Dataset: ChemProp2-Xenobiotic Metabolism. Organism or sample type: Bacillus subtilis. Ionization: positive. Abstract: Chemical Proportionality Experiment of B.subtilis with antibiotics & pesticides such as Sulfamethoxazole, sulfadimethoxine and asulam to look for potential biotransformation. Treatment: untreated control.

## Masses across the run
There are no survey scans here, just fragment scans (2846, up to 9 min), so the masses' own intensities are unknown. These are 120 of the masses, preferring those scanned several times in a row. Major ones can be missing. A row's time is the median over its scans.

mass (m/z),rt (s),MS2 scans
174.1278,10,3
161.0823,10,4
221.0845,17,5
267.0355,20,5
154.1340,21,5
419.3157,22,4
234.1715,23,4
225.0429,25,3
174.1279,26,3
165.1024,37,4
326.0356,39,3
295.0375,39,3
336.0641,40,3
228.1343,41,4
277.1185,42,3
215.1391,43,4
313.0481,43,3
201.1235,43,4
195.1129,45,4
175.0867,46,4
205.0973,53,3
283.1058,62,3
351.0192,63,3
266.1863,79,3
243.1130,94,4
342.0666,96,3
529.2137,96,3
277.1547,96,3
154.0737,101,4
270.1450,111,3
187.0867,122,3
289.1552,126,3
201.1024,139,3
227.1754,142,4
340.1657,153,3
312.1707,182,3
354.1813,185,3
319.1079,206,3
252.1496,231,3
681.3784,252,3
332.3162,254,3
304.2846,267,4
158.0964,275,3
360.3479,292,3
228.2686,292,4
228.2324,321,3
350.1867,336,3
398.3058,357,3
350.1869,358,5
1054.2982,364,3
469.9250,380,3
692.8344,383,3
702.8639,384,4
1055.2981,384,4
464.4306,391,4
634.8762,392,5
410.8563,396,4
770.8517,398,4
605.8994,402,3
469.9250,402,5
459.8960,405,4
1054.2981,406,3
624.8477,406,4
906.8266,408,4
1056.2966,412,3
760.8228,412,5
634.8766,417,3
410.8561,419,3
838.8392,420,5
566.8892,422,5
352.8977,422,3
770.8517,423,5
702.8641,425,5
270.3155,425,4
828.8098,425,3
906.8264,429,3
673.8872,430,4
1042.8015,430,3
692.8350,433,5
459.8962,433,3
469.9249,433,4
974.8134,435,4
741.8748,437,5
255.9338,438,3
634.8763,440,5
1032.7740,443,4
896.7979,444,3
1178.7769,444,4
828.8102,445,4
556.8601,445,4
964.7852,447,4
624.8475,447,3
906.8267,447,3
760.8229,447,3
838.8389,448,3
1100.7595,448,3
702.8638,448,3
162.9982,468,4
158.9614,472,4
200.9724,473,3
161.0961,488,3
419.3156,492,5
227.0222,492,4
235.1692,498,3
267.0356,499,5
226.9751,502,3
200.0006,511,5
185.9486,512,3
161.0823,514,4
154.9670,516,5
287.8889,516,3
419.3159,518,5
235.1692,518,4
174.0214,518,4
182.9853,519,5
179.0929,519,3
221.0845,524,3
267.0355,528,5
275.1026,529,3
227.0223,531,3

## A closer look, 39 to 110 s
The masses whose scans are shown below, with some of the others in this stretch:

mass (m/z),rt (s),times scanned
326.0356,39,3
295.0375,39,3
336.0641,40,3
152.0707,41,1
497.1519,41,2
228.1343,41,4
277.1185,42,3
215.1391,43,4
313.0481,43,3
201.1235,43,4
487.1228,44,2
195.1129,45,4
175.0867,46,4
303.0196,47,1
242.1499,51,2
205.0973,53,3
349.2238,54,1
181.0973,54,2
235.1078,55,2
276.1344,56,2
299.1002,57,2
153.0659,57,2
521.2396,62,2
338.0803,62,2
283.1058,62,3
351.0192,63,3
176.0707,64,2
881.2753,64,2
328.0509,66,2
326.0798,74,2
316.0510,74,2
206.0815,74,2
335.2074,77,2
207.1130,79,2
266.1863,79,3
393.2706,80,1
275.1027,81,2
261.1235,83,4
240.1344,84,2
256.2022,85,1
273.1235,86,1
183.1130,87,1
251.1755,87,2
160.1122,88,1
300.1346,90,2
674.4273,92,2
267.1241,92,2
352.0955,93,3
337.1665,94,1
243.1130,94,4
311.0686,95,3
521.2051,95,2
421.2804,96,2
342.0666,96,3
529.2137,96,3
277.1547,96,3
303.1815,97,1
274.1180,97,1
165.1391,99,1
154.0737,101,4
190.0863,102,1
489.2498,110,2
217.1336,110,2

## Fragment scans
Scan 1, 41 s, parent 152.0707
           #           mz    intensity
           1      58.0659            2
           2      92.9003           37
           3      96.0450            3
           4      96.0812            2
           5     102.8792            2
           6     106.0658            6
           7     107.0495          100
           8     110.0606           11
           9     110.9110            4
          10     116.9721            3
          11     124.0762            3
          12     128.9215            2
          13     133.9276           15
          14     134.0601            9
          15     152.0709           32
[M+H]+ of C8H9NO2, probably 4-Hydroxyphenylacetamide, NC(=O)Cc1ccc(O)cc1.
Candidates for C8H9NO2 [M+H]+, with the chance of each: 4-Hydroxyphenylacetamide, NC(=O)Cc1ccc(O)cc1: 0.83; other: 0.17
Fragment ions: 106.0658 C7H8N+ (CH2O2 lost); 107.0495 C7H7O+ hydroxybenzyl; 110.0606 C6H8NO+ (C2H2O lost); 134.0601 C8H8NO+ (H2O lost); 152.0709 precursor

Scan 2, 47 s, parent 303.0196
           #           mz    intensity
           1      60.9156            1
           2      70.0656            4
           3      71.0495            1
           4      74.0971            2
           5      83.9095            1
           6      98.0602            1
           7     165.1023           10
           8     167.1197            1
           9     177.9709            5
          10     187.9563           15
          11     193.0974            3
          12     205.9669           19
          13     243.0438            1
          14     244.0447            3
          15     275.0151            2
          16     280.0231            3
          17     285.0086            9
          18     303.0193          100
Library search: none. No formula scored well. Mass differences fit H2O to 285.0086. By mass alone: 98.0602 C5H8NO+, 71.0495 C4H7O+, 70.0656 C4H8N+. Possible markers: 70.0656 (proline immonium).

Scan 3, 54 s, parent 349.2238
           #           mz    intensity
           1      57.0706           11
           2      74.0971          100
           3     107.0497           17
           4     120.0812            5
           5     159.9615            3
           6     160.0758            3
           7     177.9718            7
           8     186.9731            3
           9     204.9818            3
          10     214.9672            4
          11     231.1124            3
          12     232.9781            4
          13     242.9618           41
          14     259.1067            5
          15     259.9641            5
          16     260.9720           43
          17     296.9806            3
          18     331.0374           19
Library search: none. No formula scored well. By mass alone: 120.0812 C8H10N+, 107.0497 C7H7O+.

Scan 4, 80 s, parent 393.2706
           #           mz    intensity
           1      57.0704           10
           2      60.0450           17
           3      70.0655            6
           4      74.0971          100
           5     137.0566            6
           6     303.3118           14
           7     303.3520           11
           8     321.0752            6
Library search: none. No formula scored well. By mass alone: 70.0655 C4H8N+, 57.0704 C4H9+.

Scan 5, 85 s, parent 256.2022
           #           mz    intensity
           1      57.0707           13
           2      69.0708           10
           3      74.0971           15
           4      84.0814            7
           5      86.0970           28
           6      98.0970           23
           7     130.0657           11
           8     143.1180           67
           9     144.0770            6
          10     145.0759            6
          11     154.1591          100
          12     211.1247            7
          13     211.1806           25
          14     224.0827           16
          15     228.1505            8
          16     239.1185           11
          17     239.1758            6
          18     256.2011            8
The ion is C13H26N3O2+. Class: Carboxylic acids and derivatives.
Fragment ions: 57.0707 C4H9+; 69.0708 C5H9+; 74.0971 C4H12N+; 84.0814 C5H10N+; 86.0970 C5H12N+; 98.0970 C6H12N+; 130.0657 C9H8N+; 143.1180 C7H15N2O+; 144.0770 C5H10N3O2+; 154.1591 C10H20N+; 211.1806 C12H23N2O+ (CH3NO lost); 239.1758 C13H23N2O2+ (NH3 lost); 256.2011 precursor

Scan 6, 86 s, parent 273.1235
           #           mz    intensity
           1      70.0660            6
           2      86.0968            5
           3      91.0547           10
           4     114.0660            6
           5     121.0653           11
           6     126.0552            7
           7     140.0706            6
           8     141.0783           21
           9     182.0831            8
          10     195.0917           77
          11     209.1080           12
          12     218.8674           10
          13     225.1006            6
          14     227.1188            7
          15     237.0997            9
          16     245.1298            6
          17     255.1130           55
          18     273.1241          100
Ion formula probably C15H17N2O3+.
Candidates for C15H16N2O3 [M+H]+, with the chance of each: 4-(9H-Pyrido[3,4-b]indol-1-yl)-1,2,4-butanetriol, OCC(O)CC(O)c1nccc2c1[nH]c1ccccc12: 0.41; other: 0.59
Fragment ions: 70.0660 C4H8N+; 86.0968 C5H12N+; 91.0547 C7H7+; 121.0653 C8H9O+; 126.0552 C6H8NO2+; 140.0706 C7H10NO2+; 195.0917 C13H11N2+ (C2H6O3 lost); 209.1080 C14H13N2+ (CH2O2 + H2O lost); 227.1188 C14H15N2O+ (CH2O2 lost); 245.1298 C14H17N2O2+ (CO lost); 255.1130 C15H15N2O2+ (H2O lost); 273.1241 precursor

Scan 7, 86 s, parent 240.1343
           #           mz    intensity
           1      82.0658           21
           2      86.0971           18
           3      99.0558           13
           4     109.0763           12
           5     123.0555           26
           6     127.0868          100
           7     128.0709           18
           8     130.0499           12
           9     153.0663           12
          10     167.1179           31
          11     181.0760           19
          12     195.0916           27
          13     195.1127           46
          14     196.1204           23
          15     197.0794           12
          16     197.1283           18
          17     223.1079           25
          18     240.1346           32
Ion formula probably C11H18N3O3+.
Fragment ions: 82.0658 C5H8N+; 86.0971 C5H12N+; 99.0558 C4H7N2O+; 109.0763 C6H9N2+; 123.0555 C6H7N2O+; 127.0868 C6H11N2O+; 128.0709 C6H10NO2+; 130.0499 C5H8NO3+; 153.0663 C7H9N2O2+ (C4H9NO lost); 167.1179 C9H15N2O+ (C2H3NO2 lost); 195.1127 C10H15N2O2+ (CH3NO lost); 196.1204 C10H16N2O2+•; 197.0794 C8H11N3O3+•; 197.1283 C10H17N2O2+ (HNCO lost); 223.1079 C11H15N2O3+ (NH3 lost); 240.1346 precursor

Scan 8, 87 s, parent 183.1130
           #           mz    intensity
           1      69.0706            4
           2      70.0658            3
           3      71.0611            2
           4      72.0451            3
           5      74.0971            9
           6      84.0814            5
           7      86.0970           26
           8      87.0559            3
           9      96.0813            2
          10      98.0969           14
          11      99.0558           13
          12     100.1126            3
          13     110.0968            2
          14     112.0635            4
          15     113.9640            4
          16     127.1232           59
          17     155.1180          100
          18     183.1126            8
The ion is C9H15N2O2+.
Candidates for C9H14N2O2 [M+H]+, with the chance of each: Cyclo(dehydroala-Leu), C=C1NC(=O)C(CC(C)C)NC1=O: 0.22; Cyclo-(dehydroAla-Ile), C=C1NC(=O)C(C(C)CC)NC1=O: 0.04; other: 0.74
Fragment ions: 69.0706 C5H9+; 74.0971 C4H12N+; 84.0814 C5H10N+ (C4H5NO2 lost); 86.0970 C5H12N+ (C4H3NO2 lost); 98.0969 C6H12N+ (C3H3NO2 lost); 99.0558 C4H7N2O+ (C5H8O lost); 127.1232 C7H15N2+ (C2O2 lost); 155.1180 C8H15N2O+ (CO lost); 183.1126 precursor

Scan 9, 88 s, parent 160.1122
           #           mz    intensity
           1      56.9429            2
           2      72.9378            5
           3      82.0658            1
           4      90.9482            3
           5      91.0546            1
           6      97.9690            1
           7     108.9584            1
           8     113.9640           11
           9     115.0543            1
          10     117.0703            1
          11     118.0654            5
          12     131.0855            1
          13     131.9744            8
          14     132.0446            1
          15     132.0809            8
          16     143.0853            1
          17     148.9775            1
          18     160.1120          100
The ion is C11H14N+.

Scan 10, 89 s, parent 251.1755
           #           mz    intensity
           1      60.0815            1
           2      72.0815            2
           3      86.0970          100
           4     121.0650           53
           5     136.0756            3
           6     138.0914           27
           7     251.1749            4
Likely formula C14H22N2O2 ([M+H]+, ion C14H23N2O2+). Class: Carboxylic acids and derivatives.
Fragment ions: 86.0970 C5H12N+; 121.0650 C8H9O+; 138.0914 C8H12NO+; 251.1749 precursor

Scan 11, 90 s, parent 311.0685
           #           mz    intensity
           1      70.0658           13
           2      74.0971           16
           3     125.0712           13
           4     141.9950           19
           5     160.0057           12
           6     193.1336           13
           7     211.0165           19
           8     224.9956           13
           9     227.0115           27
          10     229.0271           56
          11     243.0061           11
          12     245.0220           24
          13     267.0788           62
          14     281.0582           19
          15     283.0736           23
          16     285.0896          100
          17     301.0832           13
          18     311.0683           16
Likely iron adduct ion: FeC12H19N2O4+.

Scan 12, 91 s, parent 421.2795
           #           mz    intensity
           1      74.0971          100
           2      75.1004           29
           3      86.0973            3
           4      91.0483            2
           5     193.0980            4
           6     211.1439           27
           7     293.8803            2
The ion is C22H37N4O4+.
Fragment ions: 74.0971 C4H12N+; 211.1439 C11H19N2O2+

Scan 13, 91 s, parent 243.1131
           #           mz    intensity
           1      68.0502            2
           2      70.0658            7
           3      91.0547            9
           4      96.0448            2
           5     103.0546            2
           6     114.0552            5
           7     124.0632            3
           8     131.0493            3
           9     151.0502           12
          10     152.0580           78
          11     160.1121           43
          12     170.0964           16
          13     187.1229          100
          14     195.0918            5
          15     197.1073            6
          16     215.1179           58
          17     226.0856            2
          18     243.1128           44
The ion is C14H15N2O2+.
Fragment ions: 70.0658 C4H8N+; 91.0547 C7H7+; 114.0552 C5H8NO2+; 151.0502 C7H7N2O2+ (C7H8 lost); 152.0580 C7H8N2O2+•; 160.1121 C11H14N+ (C3HNO2 lost); 170.0964 C12H12N+ (C2H3NO2 lost); 187.1229 C12H15N2+ (C2O2 lost); 195.0918 C13H11N2+ (CH4O2 lost); 197.1073 C13H13N2+ (CH2O2 lost); 215.1179 C13H15N2O+ (CO lost); 243.1128 precursor

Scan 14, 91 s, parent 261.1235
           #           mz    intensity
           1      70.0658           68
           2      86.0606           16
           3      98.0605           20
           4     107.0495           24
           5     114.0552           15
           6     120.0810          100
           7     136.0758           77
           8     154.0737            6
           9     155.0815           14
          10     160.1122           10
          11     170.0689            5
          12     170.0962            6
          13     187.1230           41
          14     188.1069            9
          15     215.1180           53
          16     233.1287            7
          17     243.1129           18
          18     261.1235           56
Likely formula C14H16N2O3 ([M+H]+, ion C14H17N2O3+). Class: Carboxylic acids and derivatives.
Candidates for C14H16N2O3 [M+H]+, with the chance of each: cyclo(-L-Phe-D-6-Hyp), O=C1C(Cc2ccccc2)N=C(O)C2(O)CCCN12: 0.18; cyclo(Phe-4-Hyp), O=C1C(Cc2ccccc2)N=C(O)C2CC(O)CN12: 0.13; cyclo(tyrosyl-prolyl), O=C1NC(Cc2ccc(O)cc2)C(=O)N2CCCC12: 0.13; O=C1NC(Cc2ccccc2)C(=O)N2CCC(O)C12: 0.05; 3S-hydroxylcyclo(S-Pro-S-Phe), O=C1NC(Cc2ccccc2)C(=O)N2C(O)CCC12: 0.04; other: 0.47
Fragment ions: 70.0658 C4H8N+; 86.0606 C4H8NO+; 98.0605 C5H8NO+; 107.0495 C7H7O+; 114.0552 C5H8NO2+; 120.0810 C8H10N+; 136.0758 C8H10NO+; 155.0815 C7H11N2O2+; 160.1122 C11H14N+; 170.0962 C12H12N+ (C2H5NO3 lost); 187.1230 C12H15N2+ (C2H2O3 lost); 188.1069 C12H14NO+ (C2H3NO2 lost); 215.1180 C13H15N2O+ (CH2O2 lost); 233.1287 C13H17N2O2+ (CO lost); 243.1129 C14H15N2O2+ (H2O lost); 261.1235 precursor

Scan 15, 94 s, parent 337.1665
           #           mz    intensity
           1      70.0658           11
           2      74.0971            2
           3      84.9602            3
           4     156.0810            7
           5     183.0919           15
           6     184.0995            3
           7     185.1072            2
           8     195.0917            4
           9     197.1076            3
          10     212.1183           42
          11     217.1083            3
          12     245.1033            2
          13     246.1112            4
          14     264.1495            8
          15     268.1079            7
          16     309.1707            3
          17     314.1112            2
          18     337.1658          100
Likely formula C19H20N4O2 ([M+H]+, ion C19H21N4O2+). Class: Carboxylic acids and derivatives.
Candidates for C19H20N4O2 [M+H]+, with the chance of each: O=C1C2Cc3[nH]cnc3C(Cc3ccccc3)N2C(=O)C2CCCN12 (in silico): 0.11; O=C1NC(Cc2ncn3c2CCc2ccccc2-3)C(=O)N2CCCC12 (in silico): 0.04; other: 0.85
Fragment ions: 70.0658 C4H8N+; 74.0971 C4H12N+; 156.0810 C11H10N+; 183.0919 C12H11N2+; 185.1072 C12H13N2+; 195.0917 C13H11N2+; 197.1076 C13H13N2+; 212.1183 C13H14N3+; 217.1083 C11H13N4O+; 245.1033 C12H13N4O2+ (C7H8 lost); 246.1112 C12H14N4O2+•; 264.1495 C17H18N3+ (C2H3NO2 lost); 268.1079 C15H14N3O2+ (C4H7N lost); 309.1707 C18H21N4O+ (CO lost); 337.1658 precursor

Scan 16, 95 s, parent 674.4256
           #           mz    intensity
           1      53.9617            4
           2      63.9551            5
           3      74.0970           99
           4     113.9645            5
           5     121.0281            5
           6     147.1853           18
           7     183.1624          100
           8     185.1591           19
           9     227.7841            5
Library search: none. Ranked ion formulas (unconfirmed): C38H60NO9+ 0.11. By mass alone: 74.0970 C4H12N+.

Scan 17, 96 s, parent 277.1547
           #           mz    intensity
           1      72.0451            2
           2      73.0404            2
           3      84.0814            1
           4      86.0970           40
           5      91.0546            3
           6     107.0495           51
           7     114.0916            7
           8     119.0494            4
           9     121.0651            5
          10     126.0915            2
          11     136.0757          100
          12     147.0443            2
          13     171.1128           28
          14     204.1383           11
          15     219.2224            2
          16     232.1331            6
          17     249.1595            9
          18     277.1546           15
Neutral formula C15H20N2O3 ([M+H]+); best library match Cyclo(Tyr-Leu), SMILES CC(C)CC1NC(=O)C(Cc2ccc(O)cc2)NC1=O. A positional isomer or stereoisomer could give the same spectrum.
Fragment ions: 72.0451 C3H6NO+; 73.0404 C2H5N2O+; 84.0814 C5H10N+; 86.0970 C5H12N+; 91.0546 C7H7+; 107.0495 C7H7O+; 114.0916 C6H12NO+; 119.0494 C8H7O+; 121.0651 C8H9O+; 126.0915 C7H12NO+; 136.0757 C8H10NO+; 147.0443 C9H7O2+; 171.1128 C8H15N2O2+; 204.1383 C13H18NO+ (C2H3NO2 lost); 232.1331 C14H18NO2+ (CH3NO lost); 249.1595 C14H21N2O2+ (CO lost); 277.1546 precursor

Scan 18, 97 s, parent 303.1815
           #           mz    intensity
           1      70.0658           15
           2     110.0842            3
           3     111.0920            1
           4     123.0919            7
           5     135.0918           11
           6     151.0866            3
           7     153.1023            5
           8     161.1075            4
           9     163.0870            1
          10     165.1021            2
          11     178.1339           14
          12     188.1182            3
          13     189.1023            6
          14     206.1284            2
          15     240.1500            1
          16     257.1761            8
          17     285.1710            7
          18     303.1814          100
The ion is C16H23N4O2+.
Fragment ions: 70.0658 C4H8N+; 111.0920 C6H11N2+; 123.0919 C7H11N2+; 135.0918 C8H11N2+; 151.0866 C8H11N2O+; 153.1023 C8H13N2O+; 161.1075 C10H13N2+; 163.0870 C9H11N2O+; 165.1021 C9H13N2O+; 178.1339 C10H16N3+; 188.1182 C11H14N3+; 189.1023 C11H13N2O+; 206.1284 C11H16N3O+ (C5H7NO lost); 240.1500 C15H18N3+ (CH5NO2 lost); 257.1761 C15H21N4+ (CH2O2 lost); 285.1710 C16H21N4O+ (H2O lost); 303.1814 precursor

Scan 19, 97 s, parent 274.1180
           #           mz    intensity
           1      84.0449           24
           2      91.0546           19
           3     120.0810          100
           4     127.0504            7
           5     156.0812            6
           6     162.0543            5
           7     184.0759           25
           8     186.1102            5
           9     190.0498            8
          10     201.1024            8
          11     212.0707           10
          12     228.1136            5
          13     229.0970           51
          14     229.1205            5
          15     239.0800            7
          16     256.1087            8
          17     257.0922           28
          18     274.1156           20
Best formula C14H15N3O3 as [M+H]+; not identified further.
Fragment ions: 84.0449 C4H6NO+; 91.0546 C7H7+; 120.0810 C8H10N+; 127.0504 C5H7N2O2+; 156.0812 C11H10N+; 162.0543 C9H8NO2+; 184.0759 C12H10NO+ (C2H6N2O2 lost); 190.0498 C10H8NO3+ (C4H8N2 lost); 201.1024 C12H13N2O+ (C2H3NO2 lost); 212.0707 C13H10NO2+ (CH6N2O lost); 228.1136 C13H14N3O+ (CH2O2 lost); 229.0970 C13H13N2O2+ (CH3NO lost); 256.1087 C14H14N3O2+ (H2O lost); 257.0922 C14H13N2O3+ (NH3 lost)

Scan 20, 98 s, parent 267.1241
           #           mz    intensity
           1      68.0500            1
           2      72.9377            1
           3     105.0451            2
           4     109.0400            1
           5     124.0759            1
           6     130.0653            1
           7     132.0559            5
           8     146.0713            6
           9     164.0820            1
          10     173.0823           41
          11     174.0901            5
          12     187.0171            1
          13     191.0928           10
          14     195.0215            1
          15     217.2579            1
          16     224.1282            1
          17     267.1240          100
Likely formula C15H14N4O ([M+H]+, ion C15H15N4O+).
Fragment ions: 105.0451 C6H5N2+; 132.0559 C7H6N3+; 146.0713 C8H8N3+; 173.0823 C9H9N4+ (C6H6O lost); 174.0901 C9H10N4+•; 191.0928 C9H11N4O+ (C6H4 lost); 267.1240 precursor

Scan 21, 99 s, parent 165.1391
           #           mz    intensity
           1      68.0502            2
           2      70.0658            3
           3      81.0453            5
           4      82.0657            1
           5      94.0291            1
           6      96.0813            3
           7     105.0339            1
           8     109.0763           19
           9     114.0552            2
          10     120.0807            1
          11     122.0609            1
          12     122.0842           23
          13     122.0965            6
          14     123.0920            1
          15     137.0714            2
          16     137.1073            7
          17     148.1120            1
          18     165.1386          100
Ion formula probably C10H17N2+.
Fragment ions: 68.0502 C4H6N+ (C6H11N lost); 70.0658 C4H8N+ (C6H9N lost); 81.0453 C4H5N2+ (C6H12 lost); 82.0657 C5H8N+ (C5H9N lost); 96.0813 C6H10N+ (C4H7N lost); 109.0763 C6H9N2+ (C4H8 lost); 120.0807 C8H10N+ (C2H7N lost); 122.0842 C7H10N2+•; 122.0965 C8H12N+ (C2H5N lost); 123.0920 C7H11N2+ (C3H6 lost); 137.1073 C8H13N2+ (C2H4 lost); 148.1120 C10H14N+ (NH3 lost); 165.1386 precursor

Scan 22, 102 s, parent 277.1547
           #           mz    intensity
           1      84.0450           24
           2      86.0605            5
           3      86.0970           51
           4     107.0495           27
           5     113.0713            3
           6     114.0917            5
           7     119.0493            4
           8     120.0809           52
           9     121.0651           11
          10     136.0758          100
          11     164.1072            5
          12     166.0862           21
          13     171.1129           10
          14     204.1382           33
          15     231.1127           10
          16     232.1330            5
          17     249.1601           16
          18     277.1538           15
The ion is C15H21N2O3+. Class: Carboxylic acids and derivatives.
Fragment ions: 84.0450 C4H6NO+; 86.0605 C4H8NO+; 86.0970 C5H12N+; 107.0495 C7H7O+; 114.0917 C6H12NO+; 119.0493 C8H7O+; 120.0809 C8H10N+; 121.0651 C8H9O+; 136.0758 C8H10NO+; 164.1072 C10H14NO+; 166.0862 C9H12NO2+; 171.1129 C8H15N2O2+; 204.1382 C13H18NO+ (C2H3NO2 lost); 231.1127 C13H15N2O2+ (C2H6O lost); 232.1330 C14H18NO2+ (CH3NO lost); 249.1601 C14H21N2O2+ (CO lost); 277.1538 precursor

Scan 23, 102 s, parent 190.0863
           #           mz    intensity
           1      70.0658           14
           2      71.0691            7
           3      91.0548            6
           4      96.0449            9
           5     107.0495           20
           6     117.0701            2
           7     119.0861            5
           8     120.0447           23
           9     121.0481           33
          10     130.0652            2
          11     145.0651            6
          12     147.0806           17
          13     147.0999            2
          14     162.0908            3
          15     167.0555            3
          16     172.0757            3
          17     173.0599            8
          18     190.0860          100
The ion is C11H12NO2+.
Fragment ions: 70.0658 C4H8N+; 91.0548 C7H7+ (C4H5NO2 lost); 96.0449 C5H6NO+ (C6H6O lost); 107.0495 C7H7O+ (C4H5NO lost); 117.0701 C9H9+ (C2H3NO2 lost); 119.0861 C9H11+ (C2HNO2 lost); 120.0447 C7H6NO+ (C4H6O lost); 130.0652 C9H8N+ (C2H4O2 lost); 145.0651 C10H9O+ (CH3NO lost); 147.0806 C10H11O+ (HNCO lost); 162.0908 C10H12NO+ (CO lost); 172.0757 C11H10NO+ (H2O lost); 173.0599 C11H9O2+ (NH3 lost); 190.0860 precursor

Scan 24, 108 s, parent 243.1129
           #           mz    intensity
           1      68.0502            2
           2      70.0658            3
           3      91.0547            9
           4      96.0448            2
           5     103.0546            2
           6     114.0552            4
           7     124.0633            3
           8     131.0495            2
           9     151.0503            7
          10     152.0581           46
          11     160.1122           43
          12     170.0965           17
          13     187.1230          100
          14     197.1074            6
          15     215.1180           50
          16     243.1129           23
The ion is C14H15N2O2+.
Fragment ions: 91.0547 C7H7+; 114.0552 C5H8NO2+; 151.0503 C7H7N2O2+ (C7H8 lost); 152.0581 C7H8N2O2+•; 160.1122 C11H14N+ (C3HNO2 lost); 170.0965 C12H12N+ (C2H3NO2 lost); 187.1230 C12H15N2+ (C2O2 lost); 197.1074 C13H13N2+ (CH2O2 lost); 215.1180 C13H15N2O+ (CO lost); 243.1129 precursor

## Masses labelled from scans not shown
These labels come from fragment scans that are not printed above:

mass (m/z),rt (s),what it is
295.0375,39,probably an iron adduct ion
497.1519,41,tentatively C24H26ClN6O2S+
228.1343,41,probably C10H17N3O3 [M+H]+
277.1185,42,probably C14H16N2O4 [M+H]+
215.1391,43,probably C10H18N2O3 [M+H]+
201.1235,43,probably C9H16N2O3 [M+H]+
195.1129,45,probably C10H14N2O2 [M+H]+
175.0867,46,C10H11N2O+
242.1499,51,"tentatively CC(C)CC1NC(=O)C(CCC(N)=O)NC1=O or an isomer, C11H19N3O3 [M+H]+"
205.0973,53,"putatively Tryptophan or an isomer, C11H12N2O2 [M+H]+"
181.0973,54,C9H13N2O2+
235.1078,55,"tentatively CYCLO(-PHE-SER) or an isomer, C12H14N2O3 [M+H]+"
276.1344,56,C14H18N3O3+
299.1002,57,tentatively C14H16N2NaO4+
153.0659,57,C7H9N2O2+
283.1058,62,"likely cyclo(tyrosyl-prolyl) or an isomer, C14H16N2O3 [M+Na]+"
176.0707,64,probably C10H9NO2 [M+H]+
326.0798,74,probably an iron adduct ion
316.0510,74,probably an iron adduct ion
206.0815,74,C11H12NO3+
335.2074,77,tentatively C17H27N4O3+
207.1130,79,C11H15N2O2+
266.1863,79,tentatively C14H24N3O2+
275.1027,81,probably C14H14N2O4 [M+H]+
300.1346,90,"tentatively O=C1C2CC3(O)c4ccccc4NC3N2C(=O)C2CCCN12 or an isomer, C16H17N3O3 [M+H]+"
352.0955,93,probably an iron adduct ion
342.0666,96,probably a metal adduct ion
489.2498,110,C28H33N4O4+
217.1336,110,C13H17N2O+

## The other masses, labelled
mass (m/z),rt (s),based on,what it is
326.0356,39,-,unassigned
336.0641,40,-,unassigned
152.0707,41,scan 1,"likely 4-Hydroxyphenylacetamide, C8H9NO2 [M+H]+"
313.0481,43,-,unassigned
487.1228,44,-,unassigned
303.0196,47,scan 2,unassigned
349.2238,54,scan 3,unassigned
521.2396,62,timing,probably [2M+H]+ of the molecule that gives 283.1058 (likely cyclo(tyrosyl-prolyl) or an isomer)
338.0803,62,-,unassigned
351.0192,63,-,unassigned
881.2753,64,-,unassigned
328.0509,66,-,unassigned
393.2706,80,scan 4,unassigned
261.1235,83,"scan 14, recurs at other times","probably C14H16N2O3 [M+H]+ (perhaps background, or a peak's tail)"
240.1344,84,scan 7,tentatively C11H18N3O3+
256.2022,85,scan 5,C13H26N3O2+
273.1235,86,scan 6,tentatively C15H17N2O3+
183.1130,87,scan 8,C9H15N2O2+
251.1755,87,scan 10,probably C14H22N2O2 [M+H]+
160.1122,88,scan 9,probably C11H14N+
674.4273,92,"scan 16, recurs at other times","unassigned (perhaps background, or a peak's tail)"
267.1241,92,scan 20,probably C15H14N4O [M+H]+
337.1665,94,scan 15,probably C19H20N4O2 [M+H]+
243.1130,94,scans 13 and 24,C14H15N2O2+
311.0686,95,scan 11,probably an iron adduct ion
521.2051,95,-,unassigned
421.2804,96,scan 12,C22H37N4O4+
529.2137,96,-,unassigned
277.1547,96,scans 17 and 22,"putatively Cyclo(Tyr-Leu) or an isomer, C15H20N2O3 [M+H]+"
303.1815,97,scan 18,C16H23N4O2+
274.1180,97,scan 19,probably C14H15N3O3 [M+H]+
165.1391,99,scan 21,tentatively C10H17N2+
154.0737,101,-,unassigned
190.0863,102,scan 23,C11H12NO2+

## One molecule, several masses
- At 62 s, 2 masses probably come from one molecule, likely cyclo(tyrosyl-prolyl) or an isomer (C14H16N2O3): 283.1058 [M+Na]+ and 521.2396 [2M+H]+.